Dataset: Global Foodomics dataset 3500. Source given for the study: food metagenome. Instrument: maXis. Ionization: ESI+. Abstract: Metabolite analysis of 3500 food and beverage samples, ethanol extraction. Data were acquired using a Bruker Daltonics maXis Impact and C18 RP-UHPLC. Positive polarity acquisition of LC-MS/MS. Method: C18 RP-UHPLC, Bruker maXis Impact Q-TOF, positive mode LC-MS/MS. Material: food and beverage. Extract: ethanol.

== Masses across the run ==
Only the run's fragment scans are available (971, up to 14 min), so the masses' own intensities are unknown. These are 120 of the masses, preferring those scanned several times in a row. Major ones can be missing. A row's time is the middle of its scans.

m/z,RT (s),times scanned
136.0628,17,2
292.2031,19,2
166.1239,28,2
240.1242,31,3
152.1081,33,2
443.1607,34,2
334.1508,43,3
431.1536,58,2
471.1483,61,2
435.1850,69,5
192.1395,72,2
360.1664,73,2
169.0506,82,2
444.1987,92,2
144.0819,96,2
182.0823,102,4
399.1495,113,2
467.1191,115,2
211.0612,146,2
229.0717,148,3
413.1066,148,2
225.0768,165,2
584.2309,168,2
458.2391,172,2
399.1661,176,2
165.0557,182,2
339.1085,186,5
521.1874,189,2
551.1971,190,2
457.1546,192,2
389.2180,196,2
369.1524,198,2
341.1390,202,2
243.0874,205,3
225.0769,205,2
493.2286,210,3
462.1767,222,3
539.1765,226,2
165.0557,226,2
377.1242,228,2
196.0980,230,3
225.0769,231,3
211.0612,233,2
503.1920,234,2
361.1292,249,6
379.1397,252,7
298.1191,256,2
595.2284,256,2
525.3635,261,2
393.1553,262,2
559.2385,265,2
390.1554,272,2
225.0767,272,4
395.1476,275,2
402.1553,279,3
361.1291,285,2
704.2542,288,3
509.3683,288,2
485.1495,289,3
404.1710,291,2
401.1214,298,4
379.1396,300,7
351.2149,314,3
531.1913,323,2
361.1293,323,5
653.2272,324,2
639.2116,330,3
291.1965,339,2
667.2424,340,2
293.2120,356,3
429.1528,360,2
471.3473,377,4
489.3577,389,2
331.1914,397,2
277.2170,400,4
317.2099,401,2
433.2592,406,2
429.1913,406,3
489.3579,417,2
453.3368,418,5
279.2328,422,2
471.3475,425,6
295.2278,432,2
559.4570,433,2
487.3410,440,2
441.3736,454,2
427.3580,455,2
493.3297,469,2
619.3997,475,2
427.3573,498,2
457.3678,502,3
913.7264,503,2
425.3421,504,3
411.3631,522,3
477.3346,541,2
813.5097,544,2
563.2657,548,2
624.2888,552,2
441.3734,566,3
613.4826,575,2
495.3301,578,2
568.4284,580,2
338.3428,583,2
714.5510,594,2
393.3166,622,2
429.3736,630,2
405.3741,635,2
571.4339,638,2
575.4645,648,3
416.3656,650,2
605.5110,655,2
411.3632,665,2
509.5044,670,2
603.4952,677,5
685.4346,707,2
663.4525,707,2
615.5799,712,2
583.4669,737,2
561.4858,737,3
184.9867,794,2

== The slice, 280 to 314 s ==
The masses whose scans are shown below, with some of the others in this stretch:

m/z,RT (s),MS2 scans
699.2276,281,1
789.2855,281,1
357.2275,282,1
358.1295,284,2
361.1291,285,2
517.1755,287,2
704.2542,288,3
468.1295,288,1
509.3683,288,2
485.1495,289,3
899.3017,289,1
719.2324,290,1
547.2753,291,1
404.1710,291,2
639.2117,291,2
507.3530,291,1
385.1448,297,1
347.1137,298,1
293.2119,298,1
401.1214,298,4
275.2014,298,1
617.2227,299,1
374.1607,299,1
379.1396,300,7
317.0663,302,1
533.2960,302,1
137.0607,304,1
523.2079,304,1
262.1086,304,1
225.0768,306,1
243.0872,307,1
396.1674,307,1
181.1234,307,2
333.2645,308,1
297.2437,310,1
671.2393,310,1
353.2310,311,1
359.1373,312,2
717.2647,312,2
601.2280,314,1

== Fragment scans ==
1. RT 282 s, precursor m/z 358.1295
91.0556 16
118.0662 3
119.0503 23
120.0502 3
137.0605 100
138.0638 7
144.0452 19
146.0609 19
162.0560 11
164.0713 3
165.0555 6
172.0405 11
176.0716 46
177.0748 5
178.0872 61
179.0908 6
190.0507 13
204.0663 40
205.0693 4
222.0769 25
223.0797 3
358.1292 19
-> Assigned ions: 204.0663 C11H10NO3+, 178.0872 C10H12NO2+, 176.0716 C10H10NO2+, 137.0605 C8H9O2+. Tentative composition C19H20NO6+. Estimated probability 0.64.
Possible structures for C19H19NO6 [M+H]+ (probability):
  COc1cc2c(cc1O)C1Cc3cc(O)c(OC)c(O)c3C(=O)N1CC2: 0.23
  something else: 0.77

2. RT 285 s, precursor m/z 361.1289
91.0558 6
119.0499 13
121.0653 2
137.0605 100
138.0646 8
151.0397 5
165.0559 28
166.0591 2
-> Fragment formulas: 165.0559 C9H9O3+, 137.0605 C8H9O2+, 119.0499 C8H7O+, 91.0558 C7H7+. Ion formula C19H21O7+; adduct and structure open. Estimated probability 0.99.

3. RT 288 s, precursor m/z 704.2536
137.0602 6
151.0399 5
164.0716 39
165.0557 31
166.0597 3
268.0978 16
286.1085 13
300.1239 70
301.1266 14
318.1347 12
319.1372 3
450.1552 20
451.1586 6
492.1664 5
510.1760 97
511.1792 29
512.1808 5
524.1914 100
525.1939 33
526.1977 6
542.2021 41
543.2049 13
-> Formula candidates: C35H40F2NO12+, score 0.81. Mass differences fit C6H10O5 to 542.2021, C6H12O6 to 524.1914.

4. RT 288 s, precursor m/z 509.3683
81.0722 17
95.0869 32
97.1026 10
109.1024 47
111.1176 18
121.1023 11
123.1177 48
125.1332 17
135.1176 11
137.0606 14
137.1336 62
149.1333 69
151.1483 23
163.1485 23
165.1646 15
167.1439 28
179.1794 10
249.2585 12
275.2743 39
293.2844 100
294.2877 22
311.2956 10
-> Formula candidates: C30H53O4S+, score 0.11. By mass alone: 149.1333 C11H17+, 137.1336 C10H17+, 123.1177 C9H15+, 109.1024 C8H13+, 95.0869 C7H11+.

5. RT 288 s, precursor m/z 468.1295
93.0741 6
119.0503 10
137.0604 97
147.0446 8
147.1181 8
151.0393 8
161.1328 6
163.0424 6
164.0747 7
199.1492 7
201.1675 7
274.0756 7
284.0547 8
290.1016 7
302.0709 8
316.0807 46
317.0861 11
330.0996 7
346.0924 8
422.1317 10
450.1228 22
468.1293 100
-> Formula candidates: C16H26N3O11S+, score 0.16; C19H27NNaO9S+, score 0.10. By mass alone: 161.1328 C12H17+, 147.1181 C11H15+.

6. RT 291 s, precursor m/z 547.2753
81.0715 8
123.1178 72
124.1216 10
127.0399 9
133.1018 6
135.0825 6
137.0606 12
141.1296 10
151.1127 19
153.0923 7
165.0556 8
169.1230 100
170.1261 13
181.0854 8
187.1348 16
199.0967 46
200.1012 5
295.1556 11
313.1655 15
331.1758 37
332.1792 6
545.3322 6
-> Likely formula C26H42O12 ([M+H]+, ion C26H43O12+). Estimated probability 0.91.

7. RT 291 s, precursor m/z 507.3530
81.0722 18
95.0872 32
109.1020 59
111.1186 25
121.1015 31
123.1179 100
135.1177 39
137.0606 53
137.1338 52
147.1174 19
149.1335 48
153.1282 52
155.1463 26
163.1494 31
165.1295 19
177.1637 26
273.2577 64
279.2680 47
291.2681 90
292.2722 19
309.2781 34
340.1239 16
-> By mass alone: 149.1335 C11H17+, 137.1338 C10H17+, 135.1177 C10H15+, 123.1179 C9H15+, 109.1020 C8H13+.

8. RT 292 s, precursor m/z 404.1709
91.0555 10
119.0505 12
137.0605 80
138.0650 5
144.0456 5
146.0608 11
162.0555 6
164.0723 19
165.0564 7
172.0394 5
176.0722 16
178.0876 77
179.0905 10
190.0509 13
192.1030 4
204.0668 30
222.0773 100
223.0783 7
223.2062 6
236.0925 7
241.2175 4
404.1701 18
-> Tentative composition C21H26NO7+. Estimated probability 0.67.

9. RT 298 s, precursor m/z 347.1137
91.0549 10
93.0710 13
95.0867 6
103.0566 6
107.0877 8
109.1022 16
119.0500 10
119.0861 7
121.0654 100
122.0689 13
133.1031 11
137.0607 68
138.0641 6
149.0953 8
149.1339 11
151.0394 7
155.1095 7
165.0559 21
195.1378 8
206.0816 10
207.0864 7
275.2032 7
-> Fragments: 137.0607 C8H9O2+, 121.0654 C8H9O+. Tentative composition C18H19O7+. Estimated probability 0.55.

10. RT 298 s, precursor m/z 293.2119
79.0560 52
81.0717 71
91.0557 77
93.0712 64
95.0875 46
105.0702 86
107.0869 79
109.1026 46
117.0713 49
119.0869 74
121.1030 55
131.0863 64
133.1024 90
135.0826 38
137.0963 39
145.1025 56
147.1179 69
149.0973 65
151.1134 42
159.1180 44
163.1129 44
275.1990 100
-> Assigned product ions: 133.1024 C10H13+, 107.0869 C8H11+, 105.0702 C8H9+, 91.0557 C7H7+. Likely formula C18H28O3 ([M+H]+, ion C18H29O3+). Estimated probability 0.82.
Possible structures for C18H28O3 [M+H]+ (probability):
  10-OPDA, CCC=CCC1C=CC(=O)C1CCCCCCCC(=O)O: 0.05
  8-[3-oxo-2-[(E)-pent-2-enyl]cyclopenten-1-yl]octanoic acid, CCC=CCC1=C(CCCCCCCC(=O)O)CCC1=O: 0.05
  something else: 0.90

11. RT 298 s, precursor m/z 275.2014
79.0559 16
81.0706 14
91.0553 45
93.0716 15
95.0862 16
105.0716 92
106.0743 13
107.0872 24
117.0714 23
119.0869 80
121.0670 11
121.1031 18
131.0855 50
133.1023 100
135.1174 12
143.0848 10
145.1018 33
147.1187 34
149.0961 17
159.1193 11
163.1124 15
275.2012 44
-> Elutes with scan 10, and together they fit one molecule, C18H28O3, as [M+H]+ there and [M+H-H2O]+ here. That would make the ion C18H27O2+.

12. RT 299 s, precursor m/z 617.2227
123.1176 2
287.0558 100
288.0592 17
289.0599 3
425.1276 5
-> Assigned ions: 425.1276 C23H21O8+, 287.0558 C15H11O6+. Tentative composition C31H37O13+. Estimated probability 0.56.

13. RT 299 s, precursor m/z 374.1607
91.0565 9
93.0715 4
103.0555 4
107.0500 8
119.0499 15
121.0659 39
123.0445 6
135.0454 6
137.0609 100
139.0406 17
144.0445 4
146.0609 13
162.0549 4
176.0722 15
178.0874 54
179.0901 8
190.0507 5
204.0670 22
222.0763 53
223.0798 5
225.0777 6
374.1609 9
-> Tentative composition C20H24NO6+. Estimated probability 0.89.

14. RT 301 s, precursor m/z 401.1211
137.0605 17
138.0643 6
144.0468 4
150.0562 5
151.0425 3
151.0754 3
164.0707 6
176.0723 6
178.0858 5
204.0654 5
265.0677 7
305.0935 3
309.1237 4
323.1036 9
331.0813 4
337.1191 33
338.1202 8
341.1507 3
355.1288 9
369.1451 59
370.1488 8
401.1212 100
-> Tentative composition C19H22NaO8+. A better scan would help confirm this.

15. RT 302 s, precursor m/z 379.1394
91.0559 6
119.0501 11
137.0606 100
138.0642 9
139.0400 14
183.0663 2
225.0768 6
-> Likely formula C19H22O8 ([M+H]+, ion C19H23O8+). Estimated probability 0.91. Likely class: Phenols.

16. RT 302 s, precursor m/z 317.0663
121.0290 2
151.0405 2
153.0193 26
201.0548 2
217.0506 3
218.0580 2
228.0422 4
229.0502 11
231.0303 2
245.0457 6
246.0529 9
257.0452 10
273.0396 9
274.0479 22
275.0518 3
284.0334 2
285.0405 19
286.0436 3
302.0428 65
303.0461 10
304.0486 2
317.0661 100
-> Assigned ions: 285.0405 C15H9O6+, 153.0193 C7H5O4+. Ion formula C16H13O7+; adduct and structure open. Estimated probability 1.00. Likely class: Flavonoids.

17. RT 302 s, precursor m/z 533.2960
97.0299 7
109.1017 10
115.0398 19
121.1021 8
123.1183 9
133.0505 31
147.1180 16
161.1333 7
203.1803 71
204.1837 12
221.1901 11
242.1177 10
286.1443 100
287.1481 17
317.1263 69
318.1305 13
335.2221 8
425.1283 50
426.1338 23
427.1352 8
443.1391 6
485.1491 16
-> Fragment formulas: 317.1263 C14H21O8+, 203.1803 C15H23+, 133.0505 C5H9O4+, 115.0398 C5H7O3+. Tentative composition C26H45O11+. Estimated probability 0.79.

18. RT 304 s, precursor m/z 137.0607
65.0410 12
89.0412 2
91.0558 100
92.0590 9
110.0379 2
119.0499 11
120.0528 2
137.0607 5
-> Tentative composition C8H9O2+. May be an in-source fragment. Estimated probability 0.86.

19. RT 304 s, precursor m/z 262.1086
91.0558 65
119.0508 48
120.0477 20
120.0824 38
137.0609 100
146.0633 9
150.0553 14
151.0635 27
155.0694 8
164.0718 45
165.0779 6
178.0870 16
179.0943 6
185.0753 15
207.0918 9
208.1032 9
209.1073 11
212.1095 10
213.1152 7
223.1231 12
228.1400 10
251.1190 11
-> Tentative composition C14H16NO4+. Estimated probability 0.65.

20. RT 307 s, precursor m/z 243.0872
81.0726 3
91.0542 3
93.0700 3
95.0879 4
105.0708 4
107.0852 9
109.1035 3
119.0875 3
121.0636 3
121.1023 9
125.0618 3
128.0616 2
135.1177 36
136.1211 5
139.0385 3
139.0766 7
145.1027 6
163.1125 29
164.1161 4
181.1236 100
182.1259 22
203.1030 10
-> Tentative composition C11H15O6+. This ion alone may not settle the call. Some main peaks are unassigned, so the spectrum may be mixed.

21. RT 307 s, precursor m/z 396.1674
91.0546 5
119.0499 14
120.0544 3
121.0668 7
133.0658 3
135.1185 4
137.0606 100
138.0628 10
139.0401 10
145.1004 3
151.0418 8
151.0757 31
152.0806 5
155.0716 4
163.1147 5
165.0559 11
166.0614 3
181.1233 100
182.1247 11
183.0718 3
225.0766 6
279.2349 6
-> Tentative composition C20H22N5O4+. Estimated probability 0.53.

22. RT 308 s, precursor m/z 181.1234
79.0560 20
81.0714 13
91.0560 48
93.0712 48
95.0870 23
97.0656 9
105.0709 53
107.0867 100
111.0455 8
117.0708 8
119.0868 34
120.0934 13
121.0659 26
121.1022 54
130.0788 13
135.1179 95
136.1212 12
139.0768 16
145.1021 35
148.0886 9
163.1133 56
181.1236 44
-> Formula C11H16O2, ion [M+H]+. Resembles Dihydroactinidiolide (CC1(C)CCCC2(C)OC(=O)C=C12) but not peak for peak; possibly an isomer.

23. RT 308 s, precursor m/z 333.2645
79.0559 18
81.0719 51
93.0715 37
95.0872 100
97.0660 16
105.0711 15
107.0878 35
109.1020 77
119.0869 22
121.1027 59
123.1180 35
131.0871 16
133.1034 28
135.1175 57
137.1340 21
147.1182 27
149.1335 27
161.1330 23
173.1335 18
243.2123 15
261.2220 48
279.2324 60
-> Likely formula C18H36O5 ([M+H]+, ion C18H37O5+). Estimated probability 0.98.

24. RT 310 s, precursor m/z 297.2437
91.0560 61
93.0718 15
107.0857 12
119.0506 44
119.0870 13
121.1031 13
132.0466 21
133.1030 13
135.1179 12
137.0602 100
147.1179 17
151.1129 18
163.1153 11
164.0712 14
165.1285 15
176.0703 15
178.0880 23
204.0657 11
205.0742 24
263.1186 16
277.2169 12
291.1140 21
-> Tentative composition C18H33O3+.

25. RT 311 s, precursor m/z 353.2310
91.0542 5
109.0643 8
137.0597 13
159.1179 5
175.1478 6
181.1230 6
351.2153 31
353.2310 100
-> Tentative composition C18H34NaO5+. A better scan would help confirm this.

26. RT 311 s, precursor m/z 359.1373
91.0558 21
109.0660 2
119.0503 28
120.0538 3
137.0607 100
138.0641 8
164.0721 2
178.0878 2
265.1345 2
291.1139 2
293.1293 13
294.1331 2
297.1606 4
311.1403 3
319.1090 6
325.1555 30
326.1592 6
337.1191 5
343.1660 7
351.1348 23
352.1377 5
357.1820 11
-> [M+Na]+ of C20H20N2O3, probably COc1cc(C=CC(=O)NCCc2c[nH]c3ccccc23)ccc1O. This ion alone may not settle the call. Estimated probability 0.71.

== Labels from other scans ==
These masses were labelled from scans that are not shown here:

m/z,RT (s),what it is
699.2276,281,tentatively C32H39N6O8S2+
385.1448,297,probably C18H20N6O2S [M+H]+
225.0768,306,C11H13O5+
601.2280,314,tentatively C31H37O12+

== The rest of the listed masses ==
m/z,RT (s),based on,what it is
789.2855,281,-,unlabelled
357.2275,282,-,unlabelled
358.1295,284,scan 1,tentatively C19H20NO6+
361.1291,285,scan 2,C19H21O7+
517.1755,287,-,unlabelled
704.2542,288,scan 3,unlabelled
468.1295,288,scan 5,unlabelled
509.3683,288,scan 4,unlabelled
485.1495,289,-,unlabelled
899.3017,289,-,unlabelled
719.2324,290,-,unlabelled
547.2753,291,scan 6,probably C26H42O12 [M+H]+
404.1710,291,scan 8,tentatively C21H26NO7+
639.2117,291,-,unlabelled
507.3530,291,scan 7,unlabelled
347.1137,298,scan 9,tentatively C18H19O7+
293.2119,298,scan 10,probably C18H28O3 [M+H]+
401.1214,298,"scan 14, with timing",probably [M+Na]+ of the molecule that gives 379.1396 (C19H22O8)
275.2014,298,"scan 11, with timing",probably [M+H-H2O]+ of the molecule that gives 293.2119 (C18H28O3)
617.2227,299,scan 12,tentatively C31H37O13+
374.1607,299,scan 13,tentatively C20H24NO6+
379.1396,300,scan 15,probably C19H22O8 [M+H]+
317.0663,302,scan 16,C16H13O7+
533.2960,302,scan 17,tentatively C26H45O11+
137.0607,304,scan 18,tentatively C8H9O2+
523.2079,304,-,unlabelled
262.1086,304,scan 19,tentatively C14H16NO4+
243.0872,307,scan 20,tentatively C11H15O6+ (the spectrum may be mixed)
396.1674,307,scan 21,tentatively C20H22N5O4+
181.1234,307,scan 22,"tentatively Dihydroactinidiolide or an isomer, C11H16O2 [M+H]+"
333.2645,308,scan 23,probably C18H36O5 [M+H]+
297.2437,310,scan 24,tentatively C18H33O3+
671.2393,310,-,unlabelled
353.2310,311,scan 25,tentatively C18H34NaO5+
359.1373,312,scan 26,"likely COc1cc(C=CC(=O)NCCc2c[nH]c3ccccc23)ccc1O, C20H20N2O3 [M+Na]+"
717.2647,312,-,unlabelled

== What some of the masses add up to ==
- At 298 s, 2 masses probably come from one molecule, C18H28O3: 293.2119 [M+H]+ and 275.2014 [M+H-H2O]+.
- At 300 s, 2 masses probably come from one molecule, C19H22O8: 379.1396 [M+H]+ and 401.1214 [M+Na]+.